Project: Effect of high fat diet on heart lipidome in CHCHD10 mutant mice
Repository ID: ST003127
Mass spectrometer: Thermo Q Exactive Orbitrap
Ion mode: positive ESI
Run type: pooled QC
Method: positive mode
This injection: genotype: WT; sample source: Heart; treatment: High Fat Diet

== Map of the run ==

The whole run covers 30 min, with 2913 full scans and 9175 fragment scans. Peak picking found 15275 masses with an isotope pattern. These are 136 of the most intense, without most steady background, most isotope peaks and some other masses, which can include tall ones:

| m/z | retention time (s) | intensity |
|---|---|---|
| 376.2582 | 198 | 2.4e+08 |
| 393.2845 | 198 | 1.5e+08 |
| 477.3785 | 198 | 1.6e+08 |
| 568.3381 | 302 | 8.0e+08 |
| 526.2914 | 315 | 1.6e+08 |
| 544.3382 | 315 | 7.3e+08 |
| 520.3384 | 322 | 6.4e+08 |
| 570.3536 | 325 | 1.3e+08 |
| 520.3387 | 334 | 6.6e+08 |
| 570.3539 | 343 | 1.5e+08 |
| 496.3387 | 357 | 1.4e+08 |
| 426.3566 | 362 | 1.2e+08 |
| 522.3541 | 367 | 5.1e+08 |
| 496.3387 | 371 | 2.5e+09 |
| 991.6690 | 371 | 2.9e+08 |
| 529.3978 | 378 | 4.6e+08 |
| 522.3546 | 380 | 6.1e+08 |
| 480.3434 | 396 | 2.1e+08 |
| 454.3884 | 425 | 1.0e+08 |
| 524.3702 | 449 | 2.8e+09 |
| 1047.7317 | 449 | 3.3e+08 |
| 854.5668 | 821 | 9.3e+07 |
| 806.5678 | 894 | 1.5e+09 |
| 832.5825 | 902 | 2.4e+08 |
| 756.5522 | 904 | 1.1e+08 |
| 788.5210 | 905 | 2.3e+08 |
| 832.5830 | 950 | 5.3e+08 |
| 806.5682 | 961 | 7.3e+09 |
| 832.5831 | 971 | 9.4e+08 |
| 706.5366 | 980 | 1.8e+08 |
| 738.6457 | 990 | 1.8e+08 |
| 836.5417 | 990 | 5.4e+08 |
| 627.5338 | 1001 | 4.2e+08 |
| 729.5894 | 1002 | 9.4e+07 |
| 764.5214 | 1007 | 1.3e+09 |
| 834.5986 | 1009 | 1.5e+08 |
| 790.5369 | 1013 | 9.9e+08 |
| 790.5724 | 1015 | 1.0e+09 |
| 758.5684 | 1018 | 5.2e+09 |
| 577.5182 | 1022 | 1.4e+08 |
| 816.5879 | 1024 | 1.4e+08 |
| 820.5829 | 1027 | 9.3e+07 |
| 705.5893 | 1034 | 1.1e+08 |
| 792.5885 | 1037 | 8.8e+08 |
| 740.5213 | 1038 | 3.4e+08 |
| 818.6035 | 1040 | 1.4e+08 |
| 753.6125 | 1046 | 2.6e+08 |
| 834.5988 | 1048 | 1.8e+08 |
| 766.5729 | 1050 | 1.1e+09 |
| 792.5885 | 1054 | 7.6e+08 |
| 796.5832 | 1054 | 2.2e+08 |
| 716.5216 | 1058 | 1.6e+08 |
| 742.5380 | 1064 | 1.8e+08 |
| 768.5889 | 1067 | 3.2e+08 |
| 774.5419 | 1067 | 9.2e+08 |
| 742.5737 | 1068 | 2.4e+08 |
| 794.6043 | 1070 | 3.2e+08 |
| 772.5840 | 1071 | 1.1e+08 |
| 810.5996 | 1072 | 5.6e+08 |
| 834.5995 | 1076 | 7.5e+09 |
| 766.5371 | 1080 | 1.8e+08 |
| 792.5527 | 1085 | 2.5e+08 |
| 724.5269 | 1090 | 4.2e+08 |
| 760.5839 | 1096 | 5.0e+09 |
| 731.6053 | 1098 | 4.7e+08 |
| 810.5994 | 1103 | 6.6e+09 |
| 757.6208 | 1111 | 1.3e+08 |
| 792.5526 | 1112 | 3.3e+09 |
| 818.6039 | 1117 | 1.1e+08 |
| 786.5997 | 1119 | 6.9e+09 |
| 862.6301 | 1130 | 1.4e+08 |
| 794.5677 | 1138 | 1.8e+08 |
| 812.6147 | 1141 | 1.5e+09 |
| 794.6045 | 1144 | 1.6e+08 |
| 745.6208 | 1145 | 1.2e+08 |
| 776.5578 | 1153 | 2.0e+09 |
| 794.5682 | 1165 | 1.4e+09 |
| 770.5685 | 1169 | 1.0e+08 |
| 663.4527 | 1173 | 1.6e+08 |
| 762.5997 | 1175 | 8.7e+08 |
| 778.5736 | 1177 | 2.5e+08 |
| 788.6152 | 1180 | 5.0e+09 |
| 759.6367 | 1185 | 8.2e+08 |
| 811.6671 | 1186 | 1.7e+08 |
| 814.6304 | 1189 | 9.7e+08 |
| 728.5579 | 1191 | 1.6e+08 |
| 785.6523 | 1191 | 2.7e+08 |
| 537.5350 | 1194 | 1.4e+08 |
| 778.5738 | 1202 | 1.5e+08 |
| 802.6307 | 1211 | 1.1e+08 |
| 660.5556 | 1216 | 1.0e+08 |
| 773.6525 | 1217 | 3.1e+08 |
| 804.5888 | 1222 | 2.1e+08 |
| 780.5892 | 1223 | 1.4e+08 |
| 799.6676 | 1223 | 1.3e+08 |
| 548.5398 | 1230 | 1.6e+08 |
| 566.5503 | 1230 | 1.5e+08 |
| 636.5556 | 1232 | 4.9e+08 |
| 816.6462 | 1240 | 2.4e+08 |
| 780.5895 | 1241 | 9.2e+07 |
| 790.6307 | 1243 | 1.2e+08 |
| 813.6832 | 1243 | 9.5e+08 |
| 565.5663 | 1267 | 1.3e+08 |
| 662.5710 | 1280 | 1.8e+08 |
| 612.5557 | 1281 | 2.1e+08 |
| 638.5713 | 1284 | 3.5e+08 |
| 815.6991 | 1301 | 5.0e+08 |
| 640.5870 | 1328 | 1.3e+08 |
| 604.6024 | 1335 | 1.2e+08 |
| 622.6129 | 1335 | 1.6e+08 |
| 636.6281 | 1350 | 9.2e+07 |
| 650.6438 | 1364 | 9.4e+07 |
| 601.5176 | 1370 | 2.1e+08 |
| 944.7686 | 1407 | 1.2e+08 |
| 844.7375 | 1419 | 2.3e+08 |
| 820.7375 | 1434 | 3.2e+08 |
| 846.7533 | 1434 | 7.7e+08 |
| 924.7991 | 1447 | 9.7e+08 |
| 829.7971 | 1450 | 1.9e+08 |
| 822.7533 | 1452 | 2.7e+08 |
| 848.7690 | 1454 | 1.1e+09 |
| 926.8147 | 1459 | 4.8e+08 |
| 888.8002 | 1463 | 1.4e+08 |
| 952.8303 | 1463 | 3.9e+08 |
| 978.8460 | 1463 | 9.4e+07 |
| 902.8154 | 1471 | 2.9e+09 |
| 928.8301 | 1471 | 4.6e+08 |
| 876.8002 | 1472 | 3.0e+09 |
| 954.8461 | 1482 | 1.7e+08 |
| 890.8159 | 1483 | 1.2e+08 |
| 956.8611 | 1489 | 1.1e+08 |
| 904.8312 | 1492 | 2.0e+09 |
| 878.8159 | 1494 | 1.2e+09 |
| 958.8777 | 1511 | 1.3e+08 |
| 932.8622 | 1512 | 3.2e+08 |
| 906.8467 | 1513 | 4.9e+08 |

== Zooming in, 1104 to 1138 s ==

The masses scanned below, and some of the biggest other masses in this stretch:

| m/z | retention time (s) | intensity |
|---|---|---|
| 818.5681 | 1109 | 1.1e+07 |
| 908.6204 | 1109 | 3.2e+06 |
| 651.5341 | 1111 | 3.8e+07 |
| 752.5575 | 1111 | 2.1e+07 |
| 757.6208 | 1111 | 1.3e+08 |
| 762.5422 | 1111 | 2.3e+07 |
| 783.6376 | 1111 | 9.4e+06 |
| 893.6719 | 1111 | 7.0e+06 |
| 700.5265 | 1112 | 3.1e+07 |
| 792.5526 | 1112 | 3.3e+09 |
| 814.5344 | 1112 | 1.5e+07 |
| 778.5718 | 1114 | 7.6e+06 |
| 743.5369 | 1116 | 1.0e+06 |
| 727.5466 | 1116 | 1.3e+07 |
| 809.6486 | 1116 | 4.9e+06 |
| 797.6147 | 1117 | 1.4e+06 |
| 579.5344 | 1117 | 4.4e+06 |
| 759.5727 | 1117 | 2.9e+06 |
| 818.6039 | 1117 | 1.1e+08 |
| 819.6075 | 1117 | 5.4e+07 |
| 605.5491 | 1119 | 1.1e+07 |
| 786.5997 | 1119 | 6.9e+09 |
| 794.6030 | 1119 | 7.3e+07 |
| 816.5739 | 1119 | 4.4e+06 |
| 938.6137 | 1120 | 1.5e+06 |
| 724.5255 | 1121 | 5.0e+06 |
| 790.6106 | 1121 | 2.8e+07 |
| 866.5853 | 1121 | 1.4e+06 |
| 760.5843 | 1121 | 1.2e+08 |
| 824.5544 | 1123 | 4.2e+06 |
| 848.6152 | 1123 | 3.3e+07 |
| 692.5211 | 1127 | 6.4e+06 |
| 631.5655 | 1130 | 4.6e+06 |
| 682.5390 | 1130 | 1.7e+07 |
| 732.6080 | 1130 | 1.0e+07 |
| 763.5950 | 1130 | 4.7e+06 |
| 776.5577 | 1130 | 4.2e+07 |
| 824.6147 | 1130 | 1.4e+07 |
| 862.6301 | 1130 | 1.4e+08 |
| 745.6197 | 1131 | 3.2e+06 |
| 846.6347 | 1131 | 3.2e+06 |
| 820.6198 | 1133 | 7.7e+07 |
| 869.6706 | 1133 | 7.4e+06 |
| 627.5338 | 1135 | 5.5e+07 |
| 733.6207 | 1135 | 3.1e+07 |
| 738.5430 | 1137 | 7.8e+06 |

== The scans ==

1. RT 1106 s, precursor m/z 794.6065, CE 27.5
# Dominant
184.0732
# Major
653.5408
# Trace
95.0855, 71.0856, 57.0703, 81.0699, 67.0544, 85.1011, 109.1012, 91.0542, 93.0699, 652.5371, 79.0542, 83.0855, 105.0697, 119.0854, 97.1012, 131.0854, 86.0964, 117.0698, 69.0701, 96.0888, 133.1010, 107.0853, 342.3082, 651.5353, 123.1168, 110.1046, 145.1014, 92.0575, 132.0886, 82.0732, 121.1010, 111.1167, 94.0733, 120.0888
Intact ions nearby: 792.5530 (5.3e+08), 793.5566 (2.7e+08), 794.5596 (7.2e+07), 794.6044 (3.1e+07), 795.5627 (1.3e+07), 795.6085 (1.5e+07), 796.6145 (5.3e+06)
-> A weak lead: PC O-38:5, C46H84NO7P, [M+H]+. Estimated probability 0.58. The spectrum may be mixed.
Assigned peaks:
- m/z 131.0854 C10H11+
- m/z 119.0854 C9H11+
- m/z 109.1012 C8H13+
- m/z 105.0697 C8H9+
- m/z 97.1012 C7H13+
- m/z 95.0855 C7H11+
- m/z 93.0699 C7H9+
- m/z 91.0542 C7H7+
- m/z 85.1011 C6H13+
- m/z 83.0855 C6H11+
- m/z 81.0699 C6H9+
- m/z 79.0542 C6H7+
- m/z 71.0856 C5H11+
- m/z 67.0544 C5H7+
- m/z 57.0703 C4H9+

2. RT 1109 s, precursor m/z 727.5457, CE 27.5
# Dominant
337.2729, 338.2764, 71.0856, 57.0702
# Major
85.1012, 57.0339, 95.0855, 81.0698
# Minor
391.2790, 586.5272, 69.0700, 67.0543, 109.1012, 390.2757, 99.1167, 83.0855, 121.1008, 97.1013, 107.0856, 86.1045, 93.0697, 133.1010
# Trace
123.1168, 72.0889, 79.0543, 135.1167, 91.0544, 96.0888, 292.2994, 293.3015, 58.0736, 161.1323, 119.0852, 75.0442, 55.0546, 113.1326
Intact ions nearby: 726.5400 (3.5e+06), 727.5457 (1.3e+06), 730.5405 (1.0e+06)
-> Probably PE O-36:4, C41H76NO7P, as [M+H]+. The selected precursor is its M+1 isotope peak. Estimated probability 0.82.

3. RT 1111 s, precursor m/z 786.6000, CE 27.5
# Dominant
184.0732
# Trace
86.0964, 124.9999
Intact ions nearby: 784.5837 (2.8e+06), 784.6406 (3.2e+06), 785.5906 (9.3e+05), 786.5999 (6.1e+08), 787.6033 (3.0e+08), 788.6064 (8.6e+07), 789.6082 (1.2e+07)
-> Composition C44H85NO8P+; not identified further. Estimated probability 1.00. Likely class: Glycerophospholipids.

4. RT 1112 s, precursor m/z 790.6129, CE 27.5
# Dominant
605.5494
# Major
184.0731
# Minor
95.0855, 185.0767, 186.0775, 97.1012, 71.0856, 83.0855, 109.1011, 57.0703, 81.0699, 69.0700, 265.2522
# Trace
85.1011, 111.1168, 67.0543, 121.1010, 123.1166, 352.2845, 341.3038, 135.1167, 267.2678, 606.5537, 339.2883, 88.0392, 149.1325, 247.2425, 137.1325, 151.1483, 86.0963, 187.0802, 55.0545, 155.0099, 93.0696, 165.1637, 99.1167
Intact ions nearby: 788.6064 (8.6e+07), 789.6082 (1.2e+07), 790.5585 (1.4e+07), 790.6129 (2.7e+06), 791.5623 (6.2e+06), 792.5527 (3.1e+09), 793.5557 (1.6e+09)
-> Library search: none. No formula scored well. Low-mass fragments fit 135.1167 C10H15+, 123.1166 C9H15+, 121.1010 C9H13+, 111.1168 C8H15+, 109.1011 C8H13+, 97.1012 C7H13+, 95.0855 C7H11+, 85.1011 C6H13+, 83.0855 C6H11+, 81.0699 C6H9+, 71.0856 C5H11+, 69.0700 C5H9+, 67.0543 C5H7+, 57.0703 C4H9+. The spectrum may be mixed.

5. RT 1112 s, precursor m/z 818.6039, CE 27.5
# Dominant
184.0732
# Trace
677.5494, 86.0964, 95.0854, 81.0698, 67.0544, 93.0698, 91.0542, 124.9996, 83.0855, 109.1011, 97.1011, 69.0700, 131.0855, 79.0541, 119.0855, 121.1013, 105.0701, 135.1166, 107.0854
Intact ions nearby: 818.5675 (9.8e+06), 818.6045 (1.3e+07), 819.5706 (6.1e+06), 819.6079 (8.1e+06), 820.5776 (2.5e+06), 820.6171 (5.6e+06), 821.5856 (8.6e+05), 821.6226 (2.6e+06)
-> [M+H]+ of PC O-40:7, C48H84NO7P (rule-based lipid annotation).
Assigned peaks:
- m/z 86.0964 C5H12N+

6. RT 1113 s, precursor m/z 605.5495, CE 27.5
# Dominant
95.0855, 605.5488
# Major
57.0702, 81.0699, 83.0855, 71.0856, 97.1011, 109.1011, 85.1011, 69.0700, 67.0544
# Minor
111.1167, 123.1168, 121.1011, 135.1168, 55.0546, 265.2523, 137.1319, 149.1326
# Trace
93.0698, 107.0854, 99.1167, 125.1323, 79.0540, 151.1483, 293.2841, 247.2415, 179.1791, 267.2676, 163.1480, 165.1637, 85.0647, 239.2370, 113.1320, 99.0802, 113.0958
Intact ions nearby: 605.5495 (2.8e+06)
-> Composition C39H73O4+; not identified further. Estimated probability 1.00. Likely class: Glycerolipids.
Assigned peaks:
- m/z 605.5488 C39H73O4+ precursor
- m/z 293.2841 C20H37O+
- m/z 265.2523 C18H33O+
- m/z 247.2415 C18H31+
- m/z 179.1791 C13H23+
- m/z 151.1483 C11H19+
- m/z 149.1326 C11H17+
- m/z 137.1319 C10H17+
- m/z 135.1168 C10H15+
- m/z 125.1323 C9H17+
- m/z 123.1168 C9H15+
- m/z 121.1011 C9H13+
- m/z 111.1167 C8H15+
- m/z 109.1011 C8H13+
- m/z 107.0854 C8H11+
- m/z 99.1167 C7H15+
- m/z 97.1011 C7H13+
- m/z 95.0855 C7H11+
- m/z 93.0698 C7H9+
- m/z 85.1011 C6H13+
- m/z 83.0855 C6H11+
- m/z 81.0699 C6H9+
- m/z 79.0540 C6H7+
- m/z 71.0856 C5H11+
- m/z 69.0700 C5H9+
- m/z 67.0544 C5H7+
- m/z 57.0702 C4H9+
- m/z 55.0546 C4H7+

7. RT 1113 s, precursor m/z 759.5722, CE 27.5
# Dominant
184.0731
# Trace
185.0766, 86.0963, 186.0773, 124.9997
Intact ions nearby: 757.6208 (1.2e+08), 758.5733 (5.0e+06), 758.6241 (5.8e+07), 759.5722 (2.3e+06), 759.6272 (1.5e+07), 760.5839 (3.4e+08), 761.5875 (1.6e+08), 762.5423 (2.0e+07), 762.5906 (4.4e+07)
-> Probably PC 34:2, C42H80NO8P, as [M+H]+. The selected precursor is its M+1 isotope peak. Estimated probability 0.88. The spectrum may be mixed.

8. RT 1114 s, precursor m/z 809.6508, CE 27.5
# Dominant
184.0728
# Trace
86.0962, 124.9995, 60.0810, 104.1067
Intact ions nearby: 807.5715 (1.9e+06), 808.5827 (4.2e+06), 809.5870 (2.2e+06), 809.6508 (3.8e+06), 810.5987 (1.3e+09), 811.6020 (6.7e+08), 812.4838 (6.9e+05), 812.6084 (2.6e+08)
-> Ion C47H90N2O6P+, likely [M+H]+ of C47H89N2O6P; structure open. Estimated probability 0.83.
Assigned peaks:
- m/z 86.0962 C5H12N+

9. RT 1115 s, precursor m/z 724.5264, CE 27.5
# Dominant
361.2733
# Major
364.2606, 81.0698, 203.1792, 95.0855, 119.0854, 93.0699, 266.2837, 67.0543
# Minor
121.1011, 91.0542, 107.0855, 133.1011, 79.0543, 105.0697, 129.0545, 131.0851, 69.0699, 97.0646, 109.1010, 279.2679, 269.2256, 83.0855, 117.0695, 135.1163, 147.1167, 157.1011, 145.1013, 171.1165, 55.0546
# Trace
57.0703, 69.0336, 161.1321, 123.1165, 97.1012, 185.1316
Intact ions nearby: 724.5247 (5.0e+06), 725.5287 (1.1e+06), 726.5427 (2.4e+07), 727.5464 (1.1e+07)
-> Composition C41H75NO7P+; not identified further. Estimated probability 1.00. Likely class: Glycerophospholipids.
Assigned peaks:
- m/z 364.2606 C18H39NO4P+
- m/z 361.2733 C23H37O3+
- m/z 279.2679 C19H35O+
- m/z 269.2256 C20H29+
- m/z 266.2837 C18H36N+
- m/z 203.1792 C15H23+
- m/z 185.1316 C14H17+
- m/z 171.1165 C13H15+
- m/z 161.1321 C12H17+
- m/z 157.1011 C12H13+
- m/z 147.1167 C11H15+
- m/z 145.1013 C11H13+
- m/z 135.1163 C10H15+
- m/z 133.1011 C10H13+
- m/z 131.0851 C10H11+
- m/z 129.0545 C6H9O3+
- m/z 123.1165 C9H15+
- m/z 121.1011 C9H13+
- m/z 119.0854 C9H11+
- m/z 117.0695 C9H9+
- m/z 109.1010 C8H13+
- m/z 107.0855 C8H11+
- m/z 105.0697 C8H9+
- m/z 97.1012 C7H13+
- m/z 97.0646 C6H9O+
- m/z 95.0855 C7H11+
- m/z 93.0699 C7H9+
- m/z 91.0542 C7H7+
- m/z 83.0855 C6H11+
- m/z 81.0698 C6H9+
- m/z 79.0543 C6H7+
- m/z 69.0699 C5H9+
- m/z 69.0336 C4H5O+
- m/z 67.0543 C5H7+
- m/z 57.0703 C4H9+
- m/z 55.0546 C4H7+

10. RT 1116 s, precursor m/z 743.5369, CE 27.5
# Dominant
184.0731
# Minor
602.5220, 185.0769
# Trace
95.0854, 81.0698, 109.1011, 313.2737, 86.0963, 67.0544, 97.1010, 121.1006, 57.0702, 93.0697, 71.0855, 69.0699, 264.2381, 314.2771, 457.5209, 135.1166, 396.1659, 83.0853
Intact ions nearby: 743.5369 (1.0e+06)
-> Tentative composition C41H77NO8P+. The selected precursor is its M+1 isotope peak. Estimated probability 0.83.

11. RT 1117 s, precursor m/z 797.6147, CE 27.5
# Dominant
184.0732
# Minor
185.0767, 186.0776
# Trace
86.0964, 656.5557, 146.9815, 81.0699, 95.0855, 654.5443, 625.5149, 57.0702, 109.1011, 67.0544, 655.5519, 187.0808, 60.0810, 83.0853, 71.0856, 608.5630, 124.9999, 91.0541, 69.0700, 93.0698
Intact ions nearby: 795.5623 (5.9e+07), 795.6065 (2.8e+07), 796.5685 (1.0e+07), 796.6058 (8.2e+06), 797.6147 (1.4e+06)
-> Tentative composition C45H86N2O7P+. This ion alone may not settle the call. Estimated probability 0.83.
Assigned peaks:
- m/z 86.0964 C5H12N+

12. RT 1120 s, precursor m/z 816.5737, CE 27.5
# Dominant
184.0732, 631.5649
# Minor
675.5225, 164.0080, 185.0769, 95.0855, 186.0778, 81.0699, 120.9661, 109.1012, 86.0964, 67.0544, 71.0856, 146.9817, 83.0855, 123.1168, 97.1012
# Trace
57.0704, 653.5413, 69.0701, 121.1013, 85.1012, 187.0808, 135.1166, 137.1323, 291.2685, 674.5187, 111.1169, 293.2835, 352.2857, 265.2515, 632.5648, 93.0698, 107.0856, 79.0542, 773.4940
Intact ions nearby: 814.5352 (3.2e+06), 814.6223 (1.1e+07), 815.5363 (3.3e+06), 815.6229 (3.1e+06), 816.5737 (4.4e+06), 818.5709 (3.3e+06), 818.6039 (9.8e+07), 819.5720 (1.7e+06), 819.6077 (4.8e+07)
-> Lipid PS 38:2 (C44H82NO10P, [M+H]+); chains and positions are not fixed. Estimated probability 0.91.
Assigned peaks:
- m/z 631.5649 C41H75O4+ loss of C3H8NO6P
- m/z 352.2857 C21H38NO3+
- m/z 293.2835 C20H37O+
- m/z 291.2685 C20H35O+
- m/z 265.2515 C18H33O+
- m/z 137.1323 C10H17+
- m/z 135.1166 C10H15+
- m/z 123.1168 C9H15+
- m/z 121.1013 C9H13+
- m/z 111.1169 C8H15+
- m/z 109.1012 C8H13+
- m/z 107.0856 C8H11+
- m/z 97.1012 C7H13+
- m/z 95.0855 C7H11+
- m/z 93.0698 C7H9+
- m/z 86.0964 C5H12N+
- m/z 85.1012 C6H13+
- m/z 83.0855 C6H11+
- m/z 81.0699 C6H9+
- m/z 71.0856 C5H11+
- m/z 69.0701 C5H9+
- m/z 67.0544 C5H7+
- m/z 57.0704 C4H9+

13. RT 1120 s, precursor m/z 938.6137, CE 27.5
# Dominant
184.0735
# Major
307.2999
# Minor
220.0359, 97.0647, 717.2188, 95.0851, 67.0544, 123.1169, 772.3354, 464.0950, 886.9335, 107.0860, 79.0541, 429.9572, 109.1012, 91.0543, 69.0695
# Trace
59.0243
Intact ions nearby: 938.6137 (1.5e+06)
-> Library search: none. No formula scored well. Low-mass fragments fit 123.1169 C9H15+, 109.1012 C8H13+, 107.0860 C8H11+, 97.0647 C6H9O+, 95.0851 C7H11+, 91.0543 C7H7+, 79.0541 C6H7+, 69.0695 C5H9+, 67.0544 C5H7+.

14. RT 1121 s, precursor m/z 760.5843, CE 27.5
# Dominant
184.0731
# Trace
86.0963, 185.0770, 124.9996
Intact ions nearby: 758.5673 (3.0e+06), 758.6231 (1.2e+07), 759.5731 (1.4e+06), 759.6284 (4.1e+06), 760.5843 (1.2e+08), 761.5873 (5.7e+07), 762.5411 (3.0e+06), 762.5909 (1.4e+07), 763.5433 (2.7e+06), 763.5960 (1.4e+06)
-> Ion C42H83NO8P+, likely [M+H]+ of C42H82NO8P; structure open. Estimated probability 0.94. Likely class: Glycerophospholipids.

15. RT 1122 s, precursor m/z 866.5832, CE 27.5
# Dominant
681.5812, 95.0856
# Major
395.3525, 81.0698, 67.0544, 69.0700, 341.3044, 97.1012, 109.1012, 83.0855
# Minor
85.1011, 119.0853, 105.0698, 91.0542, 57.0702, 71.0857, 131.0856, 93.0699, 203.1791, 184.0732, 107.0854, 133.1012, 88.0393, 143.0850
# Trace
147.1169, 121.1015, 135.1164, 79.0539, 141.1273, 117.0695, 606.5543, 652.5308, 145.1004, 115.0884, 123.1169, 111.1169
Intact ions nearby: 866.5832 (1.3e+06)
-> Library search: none. No formula scored well. Low-mass fragments fit 147.1169 C11H15+, 145.1004 C11H13+, 143.0850 C11H11+, 141.1273 C9H17O+, 135.1164 C10H15+, 133.1012 C10H13+, 131.0856 C10H11+, 123.1169 C9H15+, 121.1015 C9H13+, 119.0853 C9H11+, 117.0695 C9H9+, 111.1169 C8H15+, 109.1012 C8H13+, 107.0854 C8H11+, 105.0698 C8H9+, 97.1012 C7H13+, 95.0856 C7H11+, 93.0699 C7H9+, 91.0542 C7H7+, 88.0393 C3H6NO2+, 85.1011 C6H13+, 83.0855 C6H11+, 81.0698 C6H9+, 79.0539 C6H7+, 71.0857 C5H11+, 69.0700 C5H9+, 67.0544 C5H7+, 57.0702 C4H9+. Possible markers: 91.0542 (benzyl or tropylium).

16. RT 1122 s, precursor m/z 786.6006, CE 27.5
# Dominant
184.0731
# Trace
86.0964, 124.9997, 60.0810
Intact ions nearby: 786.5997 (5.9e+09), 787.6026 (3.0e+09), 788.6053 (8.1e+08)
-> Composition C44H85NO8P+; not identified further. Estimated probability 1.00.
Assigned peaks:
- m/z 86.0964 C5H12N+

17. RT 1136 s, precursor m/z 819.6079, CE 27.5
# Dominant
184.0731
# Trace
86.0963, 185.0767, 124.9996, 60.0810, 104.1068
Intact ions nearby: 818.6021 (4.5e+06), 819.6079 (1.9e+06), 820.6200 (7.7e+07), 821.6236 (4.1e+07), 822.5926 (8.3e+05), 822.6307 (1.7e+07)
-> Probably PC O-40:7, C48H84NO7P, as [M+H]+. The selected precursor is its M+1 isotope peak. Estimated probability 0.82.

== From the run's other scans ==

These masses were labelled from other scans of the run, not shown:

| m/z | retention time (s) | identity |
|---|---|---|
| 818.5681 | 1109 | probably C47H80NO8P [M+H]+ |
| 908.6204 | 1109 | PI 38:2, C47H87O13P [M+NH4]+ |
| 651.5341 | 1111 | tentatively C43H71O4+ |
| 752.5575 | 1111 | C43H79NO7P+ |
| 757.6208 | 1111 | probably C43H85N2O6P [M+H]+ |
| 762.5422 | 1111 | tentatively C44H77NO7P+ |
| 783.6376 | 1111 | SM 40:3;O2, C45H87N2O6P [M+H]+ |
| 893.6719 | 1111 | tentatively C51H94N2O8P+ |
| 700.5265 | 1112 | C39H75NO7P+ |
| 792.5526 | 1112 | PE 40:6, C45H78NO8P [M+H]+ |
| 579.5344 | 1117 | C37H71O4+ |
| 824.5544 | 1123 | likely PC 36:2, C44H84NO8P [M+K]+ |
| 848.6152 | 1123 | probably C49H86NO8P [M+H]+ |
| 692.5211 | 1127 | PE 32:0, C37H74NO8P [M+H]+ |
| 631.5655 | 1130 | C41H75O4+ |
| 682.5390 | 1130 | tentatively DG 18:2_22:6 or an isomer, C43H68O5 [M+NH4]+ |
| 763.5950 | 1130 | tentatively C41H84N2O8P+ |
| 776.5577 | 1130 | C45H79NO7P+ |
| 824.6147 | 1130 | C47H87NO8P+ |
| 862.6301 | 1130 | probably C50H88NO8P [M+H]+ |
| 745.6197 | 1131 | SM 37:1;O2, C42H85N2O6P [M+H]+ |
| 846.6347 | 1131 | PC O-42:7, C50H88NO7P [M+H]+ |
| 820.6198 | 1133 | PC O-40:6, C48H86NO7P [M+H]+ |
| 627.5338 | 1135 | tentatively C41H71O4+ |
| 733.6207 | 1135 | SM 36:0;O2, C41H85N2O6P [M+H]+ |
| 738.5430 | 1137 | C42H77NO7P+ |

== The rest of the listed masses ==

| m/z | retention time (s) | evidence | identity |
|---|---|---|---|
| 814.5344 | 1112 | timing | probably [M+Na]+ of the molecule that gives 792.5526 (PE 40:6) |
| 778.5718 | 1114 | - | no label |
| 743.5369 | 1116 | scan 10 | perhaps an isotope peak of C41H77NO8P+ |
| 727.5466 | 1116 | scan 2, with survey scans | probably an isotope peak of 726.5428 |
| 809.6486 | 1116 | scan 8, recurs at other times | probably C47H89N2O6P [M+H]+ (perhaps background, or a peak's tail) |
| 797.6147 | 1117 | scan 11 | tentatively C45H86N2O7P+ |
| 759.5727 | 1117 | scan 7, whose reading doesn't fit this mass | no label |
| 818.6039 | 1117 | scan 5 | PC O-40:7, C48H84NO7P [M+H]+ |
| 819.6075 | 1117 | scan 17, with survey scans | probably an isotope peak of 818.6039 |
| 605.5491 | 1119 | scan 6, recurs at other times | C39H73O4+ (perhaps background, or a peak's tail) |
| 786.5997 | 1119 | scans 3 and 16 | C44H85NO8P+ |
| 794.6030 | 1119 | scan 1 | tentatively PC O-38:5, C46H84NO7P [M+H]+ (the spectrum may be mixed) |
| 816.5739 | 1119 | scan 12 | PS 38:2, C44H82NO10P [M+H]+ |
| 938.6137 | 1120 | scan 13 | no label |
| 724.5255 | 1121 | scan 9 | C41H75NO7P+ |
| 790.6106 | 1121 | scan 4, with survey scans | probably an isotope peak of 786.5997 |
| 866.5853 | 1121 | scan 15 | no label |
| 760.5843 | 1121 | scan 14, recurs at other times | probably C42H82NO8P [M+H]+ (perhaps background, or a peak's tail) |
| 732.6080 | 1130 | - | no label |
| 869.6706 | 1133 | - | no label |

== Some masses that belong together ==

- At 1112 s, 2 masses probably come from one molecule, PE 40:6 (C45H78NO8P): 792.5526 [M+H]+ and 814.5344 [M+Na]+.